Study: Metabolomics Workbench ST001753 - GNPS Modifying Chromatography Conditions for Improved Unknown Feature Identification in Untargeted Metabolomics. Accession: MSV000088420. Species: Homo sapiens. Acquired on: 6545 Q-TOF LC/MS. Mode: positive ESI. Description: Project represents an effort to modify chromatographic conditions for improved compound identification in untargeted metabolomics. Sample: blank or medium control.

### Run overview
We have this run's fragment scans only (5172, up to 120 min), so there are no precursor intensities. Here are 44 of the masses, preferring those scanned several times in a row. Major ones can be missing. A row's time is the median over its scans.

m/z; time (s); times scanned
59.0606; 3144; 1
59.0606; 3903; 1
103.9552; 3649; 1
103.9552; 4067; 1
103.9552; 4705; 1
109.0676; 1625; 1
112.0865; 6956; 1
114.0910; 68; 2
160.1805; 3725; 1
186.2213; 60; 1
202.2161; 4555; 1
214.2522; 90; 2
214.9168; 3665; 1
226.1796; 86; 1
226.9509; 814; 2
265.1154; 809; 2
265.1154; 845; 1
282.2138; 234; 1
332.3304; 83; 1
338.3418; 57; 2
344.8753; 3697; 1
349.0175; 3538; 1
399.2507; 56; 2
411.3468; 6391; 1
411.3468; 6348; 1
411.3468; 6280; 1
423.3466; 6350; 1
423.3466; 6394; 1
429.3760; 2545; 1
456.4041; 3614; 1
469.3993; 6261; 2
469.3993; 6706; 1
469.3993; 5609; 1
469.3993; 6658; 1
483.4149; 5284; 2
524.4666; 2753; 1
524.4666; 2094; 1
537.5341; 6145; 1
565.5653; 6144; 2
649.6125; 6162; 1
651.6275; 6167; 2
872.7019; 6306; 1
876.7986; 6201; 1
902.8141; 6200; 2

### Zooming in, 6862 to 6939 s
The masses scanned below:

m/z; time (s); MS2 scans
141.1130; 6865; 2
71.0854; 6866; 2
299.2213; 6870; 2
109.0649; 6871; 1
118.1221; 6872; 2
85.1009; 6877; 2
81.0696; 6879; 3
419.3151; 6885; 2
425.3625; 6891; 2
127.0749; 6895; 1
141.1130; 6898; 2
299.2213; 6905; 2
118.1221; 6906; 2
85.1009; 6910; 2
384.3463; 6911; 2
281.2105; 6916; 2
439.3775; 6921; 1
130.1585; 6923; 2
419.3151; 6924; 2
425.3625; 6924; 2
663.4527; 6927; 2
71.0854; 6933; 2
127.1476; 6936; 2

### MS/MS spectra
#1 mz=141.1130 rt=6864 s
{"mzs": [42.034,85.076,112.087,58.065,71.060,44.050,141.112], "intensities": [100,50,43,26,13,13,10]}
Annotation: [M+H]+ of Methenamine (C6H12N4); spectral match. C1N2CN3CN1CN(C2)C3 Isomers are not excluded. Belongs to Triazinanes.
Fragment ions: 112.087 = C5H10N3+ (loss of CH3N) | 85.076 = C4H9N2+ (loss of C2H4N2) | 71.060 = C3H7N2+ (loss of C3H6N2) | 58.065 = C3H8N+ (loss of C3H5N3) | 44.050 = C2H6N+ (loss of C4H7N3) | 42.034 = C2H4N+ (loss of C4H9N3)

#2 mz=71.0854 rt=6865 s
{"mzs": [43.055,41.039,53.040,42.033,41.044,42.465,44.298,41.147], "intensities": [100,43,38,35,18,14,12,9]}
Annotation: Ion formula C5H11+; adduct and structure open. Possibly formed in the source.

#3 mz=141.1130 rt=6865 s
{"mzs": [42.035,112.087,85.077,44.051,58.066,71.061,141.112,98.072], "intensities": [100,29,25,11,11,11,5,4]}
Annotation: Neutral formula C6H12N4 ([M+H]+); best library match Methenamine, SMILES C1N2CN3CN1CN(C2)C3. (Organoheterocyclic compounds / Triazinanes).
Fragment ions: 112.087 = C5H10N3+ (loss of CH3N) | 98.072 = C4H8N3+ (loss of C2H5N) | 85.077 = C4H9N2+ (loss of C2H4N2) | 71.061 = C3H7N2+ (loss of C3H6N2) | 58.066 = C3H8N+ (loss of C3H5N3) | 44.051 = C2H6N+ (loss of C4H7N3) | 42.035 = C2H4N+ (loss of C4H9N3)

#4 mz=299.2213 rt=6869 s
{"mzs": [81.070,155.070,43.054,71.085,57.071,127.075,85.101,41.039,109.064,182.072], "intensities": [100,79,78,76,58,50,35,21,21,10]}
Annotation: Ion C17H31O4+, likely [M+H]+ of C17H30O4; structure open. (p = 0.98).
Possible structures for C17H30O4 [M+H]+ (probability): 7% 2-(7-methyloctoxycarbonyl)cyclohexane-1-carboxylic acid, CC(C)CCCCCCOC(=O)C1CCCCC1C(=O)O (in silico) | 5% Mono-isononyl-cyclohexane-1,2-dicarboxylate, CCCCC(C)CCCOC(=O)C1CCCCC1C(=O)O | 88% none of these
Fragment ions: 155.070 = C8H11O3+ | 127.075 = C7H11O2+ | 109.064 = C7H9O+ | 85.101 = C6H13+ | 81.070 = C6H9+ | 71.085 = C5H11+ | 43.054 = C3H7+ | 41.039 = C3H5+

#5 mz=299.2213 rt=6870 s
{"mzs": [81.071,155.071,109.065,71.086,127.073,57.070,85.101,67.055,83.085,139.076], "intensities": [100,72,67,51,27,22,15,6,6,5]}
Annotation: Ion C17H31O4+, likely [M+H]+ of C17H30O4; structure open. (p = 0.99).
Possible structures for C17H30O4 [M+H]+ (probability): 7% 2-(7-methyloctoxycarbonyl)cyclohexane-1-carboxylic acid, CC(C)CCCCCCOC(=O)C1CCCCC1C(=O)O (in silico) | 5% Mono-isononyl-cyclohexane-1,2-dicarboxylate, CCCCC(C)CCCOC(=O)C1CCCCC1C(=O)O | 88% none of these
Fragment ions: 155.071 = C8H11O3+ | 139.076 = C8H11O2+ | 109.065 = C7H9O+ | 85.101 = C6H13+ | 83.085 = C6H11+ | 81.071 = C6H9+ | 71.086 = C5H11+ | 67.055 = C5H7+ | 57.070 = C4H9+

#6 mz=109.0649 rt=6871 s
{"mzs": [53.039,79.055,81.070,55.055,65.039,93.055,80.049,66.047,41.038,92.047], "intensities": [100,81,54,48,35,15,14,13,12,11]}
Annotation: Ion formula C7H9O+; adduct and structure open. (p = 0.91).
Fragment ions: 81.070 = C6H9+ (loss of CO) | 79.055 = C6H7+ (loss of CH2O) | 65.039 = C5H5+ (loss of C2H4O) | 55.055 = C4H7+ (loss of C3H2O) | 53.039 = C4H5+ (loss of C3H4O) | 41.038 = C3H5+ (loss of C4H4O)

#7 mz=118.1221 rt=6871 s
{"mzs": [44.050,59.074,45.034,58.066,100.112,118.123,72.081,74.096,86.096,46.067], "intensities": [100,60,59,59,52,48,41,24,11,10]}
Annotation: C6H15NO, seen as [M+H]+. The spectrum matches N,N-Diethylethanolamine, CCN(CC)CCO (MSI level 2).
Fragment ions: 118.123 = precursor | 100.112 = C6H14N+ (loss of H2O) | 74.096 = C4H12N+ (loss of C2H4O) | 72.081 = C4H10N+ (loss of C2H6O) | 58.066 = C3H8N+ (loss of C3H8O) | 45.034 = C2H5O+ (loss of C4H11N) | 44.050 = C2H6N+ (loss of C4H10O)

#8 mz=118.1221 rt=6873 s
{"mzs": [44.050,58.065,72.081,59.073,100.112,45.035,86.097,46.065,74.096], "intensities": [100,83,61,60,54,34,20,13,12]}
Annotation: [M+H]+, C6H15NO, C(C)N(CC)CCO, N,N-Diethylethanolamine [level 2] Regioisomers cannot be ruled out by MS2. Compound class: Organic nitrogen compounds / Organonitrogen compounds.
Fragment ions: 100.112 = C6H14N+ (loss of H2O) | 74.096 = C4H12N+ (loss of C2H4O) | 72.081 = C4H10N+ (loss of C2H6O) | 58.065 = C3H8N+ (loss of C3H8O) | 46.065 = C2H8N+ (loss of C4H8O) | 45.035 = C2H5O+ (loss of C4H11N) | 44.050 = C2H6N+ (loss of C4H10O)

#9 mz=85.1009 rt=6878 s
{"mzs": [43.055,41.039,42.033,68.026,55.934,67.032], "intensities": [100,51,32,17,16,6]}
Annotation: Ion formula C6H13+; adduct and structure open. (p = 0.92).
Fragment ions: 43.055 = C3H7+ (loss of C3H6) | 41.039 = C3H5+ (loss of C3H8)

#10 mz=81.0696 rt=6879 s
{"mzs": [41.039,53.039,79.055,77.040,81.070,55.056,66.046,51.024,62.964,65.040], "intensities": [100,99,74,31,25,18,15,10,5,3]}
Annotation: Ion formula probably C6H9+. Possibly formed in the source. (p = 0.73).
Fragment ions: 81.070 = precursor | 53.039 = C4H5+ (loss of C2H4) | 51.024 = C4H3+ (loss of C2H6) | 41.039 = C3H5+ (loss of C3H4)

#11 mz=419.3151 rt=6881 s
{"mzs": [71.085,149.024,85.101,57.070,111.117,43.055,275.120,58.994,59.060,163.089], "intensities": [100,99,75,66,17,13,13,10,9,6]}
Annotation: [M+H]+, C26H42O4, CC(CCOC(=O)c1ccccc1C(=O)OCCC(C)CC(C)(C)C)CC(C)(C)C, Bis(3,5,5-trimethylhexyl) phthalate [level 2] Alternative with the same formula: Maxacalcitol (C=C1C(=CC=C2CCCC3(C)C2CCC3C(C)OCCC(C)(C)O)CC(O)CC1O).
Fragment ions: 149.024 = C8H5O3+ | 85.101 = C6H13+ | 71.085 = C5H11+ | 57.070 = C4H9+ | 43.055 = C3H7+

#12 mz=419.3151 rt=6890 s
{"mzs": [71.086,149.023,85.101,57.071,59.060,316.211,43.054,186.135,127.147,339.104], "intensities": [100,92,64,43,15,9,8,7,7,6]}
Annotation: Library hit: Bis(3,5,5-trimethylhexyl) phthalate; C26H42O4; [M+H]+; C(CC(C)CC(C)(C)C)OC(=O)c1ccccc1C(=O)OCCC(C)CC(C)(C)C. Alternative with the same formula: Diisononyl phthalate (CC(C)CCCCCCOC(=O)c1ccccc1C(=O)OCCCCCCC(C)C).
Fragment ions: 149.023 = C8H5O3+ | 85.101 = C6H13+ | 71.086 = C5H11+ | 57.071 = C4H9+ | 43.054 = C3H7+

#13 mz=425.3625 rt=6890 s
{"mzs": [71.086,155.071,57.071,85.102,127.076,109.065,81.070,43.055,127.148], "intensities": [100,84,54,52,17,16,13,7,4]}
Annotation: Level 2: DINCH | C26H48O4 | [M+H]+ | O=C(OCCCCCCC(C)C)C1CCCCC1C(=O)OCCCCCCC(C)C.
Fragment ions: 155.071 = C8H11O3+ | 127.148 = C9H19+ | 127.076 = C7H11O2+ | 109.065 = C7H9O+ | 85.102 = C6H13+ | 81.070 = C6H9+ | 71.086 = C5H11+ | 57.071 = C4H9+

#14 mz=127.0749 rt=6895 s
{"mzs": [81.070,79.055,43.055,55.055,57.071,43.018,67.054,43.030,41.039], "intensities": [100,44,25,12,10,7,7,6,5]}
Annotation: Ion formula C7H11O2+; adduct and structure open. (p = 1.00).
Fragment ions: 81.070 = C6H9+ (loss of CH2O2) | 79.055 = C6H7+ (loss of CH4O2) | 67.054 = C5H7+ (loss of C2H4O2) | 55.055 = C4H7+ (loss of C3H4O2) | 43.055 = C3H7+ (loss of C4H4O2) | 43.018 = C2H3O+ (loss of C5H8O) | 41.039 = C3H5+ (loss of C4H6O2)

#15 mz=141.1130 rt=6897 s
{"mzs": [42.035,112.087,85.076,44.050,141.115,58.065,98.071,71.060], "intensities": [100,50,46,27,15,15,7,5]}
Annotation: Neutral formula C6H12N4 ([M+H]+); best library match Methenamine, SMILES C1N2CN3CN1CN(C2)C3.
Fragment ions: 141.115 = precursor | 112.087 = C5H10N3+ (loss of CH3N) | 98.071 = C4H8N3+ (loss of C2H5N) | 85.076 = C4H9N2+ (loss of C2H4N2) | 71.060 = C3H7N2+ (loss of C3H6N2) | 58.065 = C3H8N+ (loss of C3H5N3) | 44.050 = C2H6N+ (loss of C4H7N3) | 42.035 = C2H4N+ (loss of C4H9N3)

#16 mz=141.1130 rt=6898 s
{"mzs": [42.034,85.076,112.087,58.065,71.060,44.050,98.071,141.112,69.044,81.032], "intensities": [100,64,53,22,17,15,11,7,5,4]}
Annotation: Putatively Methenamine (C6H12N4, [M+H]+): C1N2CN3CN1CN(C2)C3.
Fragment ions: 112.087 = C5H10N3+ (loss of CH3N) | 98.071 = C4H8N3+ (loss of C2H5N) | 85.076 = C4H9N2+ (loss of C2H4N2) | 71.060 = C3H7N2+ (loss of C3H6N2) | 69.044 = C3H5N2+ (loss of C3H8N2) | 58.065 = C3H8N+ (loss of C3H5N3) | 44.050 = C2H6N+ (loss of C4H7N3) | 42.034 = C2H4N+ (loss of C4H9N3)

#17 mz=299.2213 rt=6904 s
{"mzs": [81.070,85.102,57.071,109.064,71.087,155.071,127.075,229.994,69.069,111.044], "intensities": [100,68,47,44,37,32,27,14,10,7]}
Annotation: Ion C17H31O4+, likely [M+H]+ of C17H30O4; structure open. (p = 0.97).
Possible structures for C17H30O4 [M+H]+ (probability): 7% 2-(7-methyloctoxycarbonyl)cyclohexane-1-carboxylic acid, CC(C)CCCCCCOC(=O)C1CCCCC1C(=O)O (in silico) | 5% Mono-isononyl-cyclohexane-1,2-dicarboxylate, CCCCC(C)CCCOC(=O)C1CCCCC1C(=O)O | 88% none of these
Fragment ions: 155.071 = C8H11O3+ | 127.075 = C7H11O2+ | 111.044 = C6H7O2+ | 109.064 = C7H9O+ | 85.102 = C6H13+ | 81.070 = C6H9+ | 57.071 = C4H9+

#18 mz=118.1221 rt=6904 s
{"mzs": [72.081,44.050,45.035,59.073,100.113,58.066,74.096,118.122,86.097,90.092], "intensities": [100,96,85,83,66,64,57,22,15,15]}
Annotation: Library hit: N,N-Diethylethanolamine; C6H15NO; [M+H]+; CCN(CC)CCO. Compound class: Organonitrogen compounds.
Fragment ions: 118.122 = precursor | 100.113 = C6H14N+ (loss of H2O) | 74.096 = C4H12N+ (loss of C2H4O) | 72.081 = C4H10N+ (loss of C2H6O) | 58.066 = C3H8N+ (loss of C3H8O) | 45.035 = C2H5O+ (loss of C4H11N) | 44.050 = C2H6N+ (loss of C4H10O)

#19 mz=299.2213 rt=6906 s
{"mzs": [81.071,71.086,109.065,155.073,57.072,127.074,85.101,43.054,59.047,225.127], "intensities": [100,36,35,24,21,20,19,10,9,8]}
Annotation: Ion C17H31O4+, likely [M+H]+ of C17H30O4; structure open. (p = 0.99).
Possible structures for C17H30O4 [M+H]+ (probability): 7% 2-(7-methyloctoxycarbonyl)cyclohexane-1-carboxylic acid, CC(C)CCCCCCOC(=O)C1CCCCC1C(=O)O (in silico) | 5% Mono-isononyl-cyclohexane-1,2-dicarboxylate, CCCCC(C)CCCOC(=O)C1CCCCC1C(=O)O | 88% none of these
Fragment ions: 109.065 = C7H9O+ | 85.101 = C6H13+ | 81.071 = C6H9+ | 71.086 = C5H11+ | 43.054 = C3H7+

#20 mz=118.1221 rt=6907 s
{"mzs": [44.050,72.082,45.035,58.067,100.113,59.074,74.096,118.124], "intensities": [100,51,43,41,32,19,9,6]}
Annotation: Putatively N,N-Diethylethanolamine (C6H15NO, [M+H]+): CCN(CC)CCO A positional isomer or stereoisomer could give the same spectrum.
Fragment ions: 100.113 = C6H14N+ (loss of H2O) | 74.096 = C4H12N+ (loss of C2H4O) | 44.050 = C2H6N+ (loss of C4H10O)

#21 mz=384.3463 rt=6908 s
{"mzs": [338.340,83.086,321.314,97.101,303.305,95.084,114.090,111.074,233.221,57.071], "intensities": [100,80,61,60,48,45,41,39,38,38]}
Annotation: Ion formula C23H46NO3+; adduct and structure open. (p = 1.00).
Fragment ions: 338.340 = C22H44NO+ (loss of CH2O2) | 321.314 = C22H41O+ (loss of CH5NO2) | 303.305 = C22H39+ | 97.101 = C7H13+ | 83.086 = C6H11+ | 57.071 = C4H9+

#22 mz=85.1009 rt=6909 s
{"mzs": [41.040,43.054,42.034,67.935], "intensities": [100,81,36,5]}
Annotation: Ion formula C6H13+; adduct and structure open. (p = 0.92).
Fragment ions: 43.054 = C3H7+ (loss of C3H6) | 41.040 = C3H5+ (loss of C3H8)

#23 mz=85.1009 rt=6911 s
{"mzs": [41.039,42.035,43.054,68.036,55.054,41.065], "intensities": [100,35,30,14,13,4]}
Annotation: Ion formula C6H13+; adduct and structure open. (p = 0.92).
Possible structures for C6H12 [M+H]+ (probability): 15% 4-Methyl-1-pentene, C=CCC(C)C | 85% none of these
Fragment ions: 55.054 = C4H7+ (loss of C2H6) | 43.054 = C3H7+ (loss of C3H6) | 41.039 = C3H5+ (loss of C3H8)

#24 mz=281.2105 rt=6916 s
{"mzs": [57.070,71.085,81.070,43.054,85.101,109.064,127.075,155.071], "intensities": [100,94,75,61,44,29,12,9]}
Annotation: Ion formula C17H29O3+; adduct and structure open. (p = 0.99).
Fragment ions: 155.071 = C8H11O3+ | 127.075 = C7H11O2+ | 109.064 = C7H9O+ | 85.101 = C6H13+ | 81.070 = C6H9+ | 71.085 = C5H11+ | 57.070 = C4H9+ | 43.054 = C3H7+

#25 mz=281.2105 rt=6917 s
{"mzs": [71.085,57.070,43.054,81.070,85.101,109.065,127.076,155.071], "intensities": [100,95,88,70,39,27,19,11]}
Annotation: Ion formula C17H29O3+; adduct and structure open. (p = 0.99).
Fragment ions: 155.071 = C8H11O3+ | 127.076 = C7H11O2+ | 109.065 = C7H9O+ | 85.101 = C6H13+ | 81.070 = C6H9+ | 71.085 = C5H11+ | 57.070 = C4H9+ | 43.054 = C3H7+

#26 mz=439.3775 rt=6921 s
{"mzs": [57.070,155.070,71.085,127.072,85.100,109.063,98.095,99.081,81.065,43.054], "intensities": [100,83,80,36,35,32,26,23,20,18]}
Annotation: Ion C27H51O4+, likely [M+H]+ of C27H50O4; structure open. (p = 0.95). Likely class: Fatty Acyls.
Possible structures for C27H50O4 [M+H]+ (probability): 10% CC(C)CCCCCCCOC(=O)C1CCCCC1C(=O)OCCCCCCC(C)C (in silico) | 8% CC(C)CCCCCCCCOC(=O)C1CCCCC1C(=O)OCCCCCC(C)C | 7% CC(C)CCCCCCCCCOC(=O)C1CCCCC1C(=O)OCCCCC(C)C | 5% CC(C)CCCCCCCCCCOC(=O)C1CCCCC1C(=O)OCCCC(C)C | 3% CCCCCCCOC(=O)C1CCCCC1C(=O)OCCCCCCCCCC(C)C | 67% none of these
Fragment ions: 155.070 = C8H11O3+ | 99.081 = C6H11O+ | 85.100 = C6H13+ | 71.085 = C5H11+ | 57.070 = C4H9+ | 43.054 = C3H7+

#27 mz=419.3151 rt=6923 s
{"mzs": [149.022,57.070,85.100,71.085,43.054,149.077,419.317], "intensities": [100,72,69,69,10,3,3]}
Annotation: [M+H]+, C26H42O4, CC(CCOC(=O)c1ccccc1C(=O)OCCC(C)CC(C)(C)C)CC(C)(C)C, Bis(3,5,5-trimethylhexyl) phthalate [level 2] A positional isomer or stereoisomer could give the same spectrum.
Fragment ions: 419.317 = precursor | 149.022 = C8H5O3+ | 85.100 = C6H13+ | 71.085 = C5H11+ | 57.070 = C4H9+ | 43.054 = C3H7+

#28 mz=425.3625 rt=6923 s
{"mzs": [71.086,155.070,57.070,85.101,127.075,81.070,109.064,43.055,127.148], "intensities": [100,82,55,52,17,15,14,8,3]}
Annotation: [M+H]+ of DINCH (C26H48O4); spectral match. CC(C)CCCCCCOC(=O)C1CCCCC1C(=O)OCCCCCCC(C)C Stereochemistry is not determined.
Fragment ions: 155.070 = C8H11O3+ | 127.148 = C9H19+ | 127.075 = C7H11O2+ | 109.064 = C7H9O+ | 85.101 = C6H13+ | 81.070 = C6H9+ | 71.086 = C5H11+ | 57.070 = C4H9+

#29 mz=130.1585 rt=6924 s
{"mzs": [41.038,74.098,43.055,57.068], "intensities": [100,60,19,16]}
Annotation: Ion formula C8H20N+; adduct and structure open. (p = 1.00).
Fragment ions: 43.055 = C3H7+ (loss of C5H13N) | 41.038 = C3H5+

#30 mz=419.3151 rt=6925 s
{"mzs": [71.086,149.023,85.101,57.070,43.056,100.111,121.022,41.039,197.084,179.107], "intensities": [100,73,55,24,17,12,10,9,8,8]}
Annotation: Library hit: Bis(3,5,5-trimethylhexyl) phthalate; C26H42O4; [M+H]+; C(CC(C)CC(C)(C)C)OC(=O)c1ccccc1C(=O)OCCC(C)CC(C)(C)C. Regioisomers cannot be ruled out by MS2.
Fragment ions: 149.023 = C8H5O3+ | 85.101 = C6H13+ | 71.086 = C5H11+ | 57.070 = C4H9+

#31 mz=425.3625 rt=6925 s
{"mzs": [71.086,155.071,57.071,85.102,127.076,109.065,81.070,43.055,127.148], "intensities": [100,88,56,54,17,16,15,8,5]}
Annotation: Neutral formula C26H48O4 ([M+H]+); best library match DINCH, SMILES CC(C)CCCCCCOC(=O)C1CCCCC1C(=O)OCCCCCCC(C)C. No standard was run, so an isomer is possible.
Fragment ions: 155.071 = C8H11O3+ | 127.148 = C9H19+ | 127.076 = C7H11O2+ | 109.065 = C7H9O+ | 85.102 = C6H13+ | 81.070 = C6H9+ | 71.086 = C5H11+ | 57.071 = C4H9+

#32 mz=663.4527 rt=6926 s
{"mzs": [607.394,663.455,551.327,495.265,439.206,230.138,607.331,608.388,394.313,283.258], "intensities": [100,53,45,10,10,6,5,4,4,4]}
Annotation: C42H63O4P, seen as [M+H]+; assigned to Tris(2,4-di-tert-butylphenyl)phosphate, CC(C)(C)c1ccc(OP(=O)(Oc2ccc(C(C)(C)C)cc2C(C)(C)C)Oc2ccc(C(C)(C)C)cc2C(C)(C)C)c(C(C)(C)C)c1. (p = 0.91). Likely class: Organic phosphoric acids and derivatives.
Possible structures for C42H63O4P [M+H]+ (probability): 91% Tris(2,4-di-tert-butylphenyl)phosphate, CC(C)(C)c1ccc(OP(=O)(Oc2ccc(C(C)(C)C)cc2C(C)(C)C)Oc2ccc(C(C)(C)C)cc2C(C)(C)C)c(C(C)(C)C)c1 | 9% none of these
Fragment ions: 663.455 = precursor | 607.394 = C38H56O4P+ (loss of C4H8) | 551.327 = C34H48O4P+ | 495.265 = C30H40O4P+ | 439.206 = C26H32O4P+

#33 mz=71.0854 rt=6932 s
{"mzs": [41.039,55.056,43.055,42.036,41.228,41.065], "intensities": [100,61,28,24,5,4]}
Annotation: Ion formula C5H11+; adduct and structure open. (p = 0.99).
Fragment ions: 43.055 = C3H7+ (loss of C2H4) | 41.039 = C3H5+ (loss of C2H6)

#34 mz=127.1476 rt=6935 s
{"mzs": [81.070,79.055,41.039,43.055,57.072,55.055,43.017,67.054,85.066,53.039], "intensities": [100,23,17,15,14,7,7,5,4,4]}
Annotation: Ion formula C9H19+; adduct and structure open. Much of the strong signal is not assigned to this ion.

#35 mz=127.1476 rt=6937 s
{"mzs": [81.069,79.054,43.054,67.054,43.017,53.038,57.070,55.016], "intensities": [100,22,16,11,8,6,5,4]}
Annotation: Ion formula C9H19+; adduct and structure open. Much of the strong signal is not assigned to this ion.

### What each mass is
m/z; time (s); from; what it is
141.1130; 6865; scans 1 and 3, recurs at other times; putatively Methenamine, C6H12N4 [M+H]+, usually a lab contaminant (perhaps background, or a peak's tail)
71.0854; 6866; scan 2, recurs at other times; probably C5H11+ (perhaps background, or a peak's tail)
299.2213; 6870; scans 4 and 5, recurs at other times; probably C17H30O4 [M+H]+ (perhaps background, or a peak's tail)
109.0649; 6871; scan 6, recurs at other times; C7H9O+ (perhaps background, or a peak's tail)
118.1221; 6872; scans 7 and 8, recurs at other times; putatively N,N-Diethylethanolamine, C6H15NO [M+H]+, usually a lab contaminant (perhaps background, or a peak's tail)
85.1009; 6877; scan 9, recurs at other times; C6H13+ (perhaps background, or a peak's tail)
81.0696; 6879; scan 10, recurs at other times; tentatively C6H9+ (perhaps background, or a peak's tail)
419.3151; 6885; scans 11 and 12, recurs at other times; putatively Bis(3,5,5-trimethylhexyl) phthalate or an isomer, C26H42O4 [M+H]+, usually a lab contaminant (perhaps background, or a peak's tail)
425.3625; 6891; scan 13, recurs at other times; putatively DINCH, C26H48O4 [M+H]+, usually a lab contaminant (perhaps background, or a peak's tail)
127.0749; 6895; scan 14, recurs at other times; C7H11O2+ (perhaps background, or a peak's tail)
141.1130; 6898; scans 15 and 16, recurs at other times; putatively Methenamine, C6H12N4 [M+H]+, usually a lab contaminant (perhaps background, or a peak's tail)
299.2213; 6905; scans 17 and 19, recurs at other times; probably C17H30O4 [M+H]+ (perhaps background, or a peak's tail)
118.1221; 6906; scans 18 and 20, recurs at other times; putatively N,N-Diethylethanolamine, C6H15NO [M+H]+, usually a lab contaminant (perhaps background, or a peak's tail)
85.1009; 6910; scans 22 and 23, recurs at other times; C6H13+ (perhaps background, or a peak's tail)
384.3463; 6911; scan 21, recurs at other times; C23H46NO3+ (perhaps background, or a peak's tail)
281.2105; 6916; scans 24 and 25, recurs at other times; C17H29O3+ (perhaps background, or a peak's tail)
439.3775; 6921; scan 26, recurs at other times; probably C27H50O4 [M+H]+ (perhaps background, or a peak's tail)
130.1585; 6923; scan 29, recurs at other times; C8H20N+ (perhaps background, or a peak's tail)
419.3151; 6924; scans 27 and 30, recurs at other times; putatively Bis(3,5,5-trimethylhexyl) phthalate or an isomer, C26H42O4 [M+H]+, usually a lab contaminant (perhaps background, or a peak's tail)
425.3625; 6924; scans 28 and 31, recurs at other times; putatively DINCH, C26H48O4 [M+H]+, usually a lab contaminant (perhaps background, or a peak's tail)
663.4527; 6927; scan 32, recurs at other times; Tris(2,4-di-tert-butylphenyl)phosphate, C42H63O4P [M+H]+, usually a lab contaminant (perhaps background, or a peak's tail)
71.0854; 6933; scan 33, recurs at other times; C5H11+ (perhaps background, or a peak's tail)
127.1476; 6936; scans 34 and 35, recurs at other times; probably C9H19+ (the spectrum may be mixed) (perhaps background, or a peak's tail)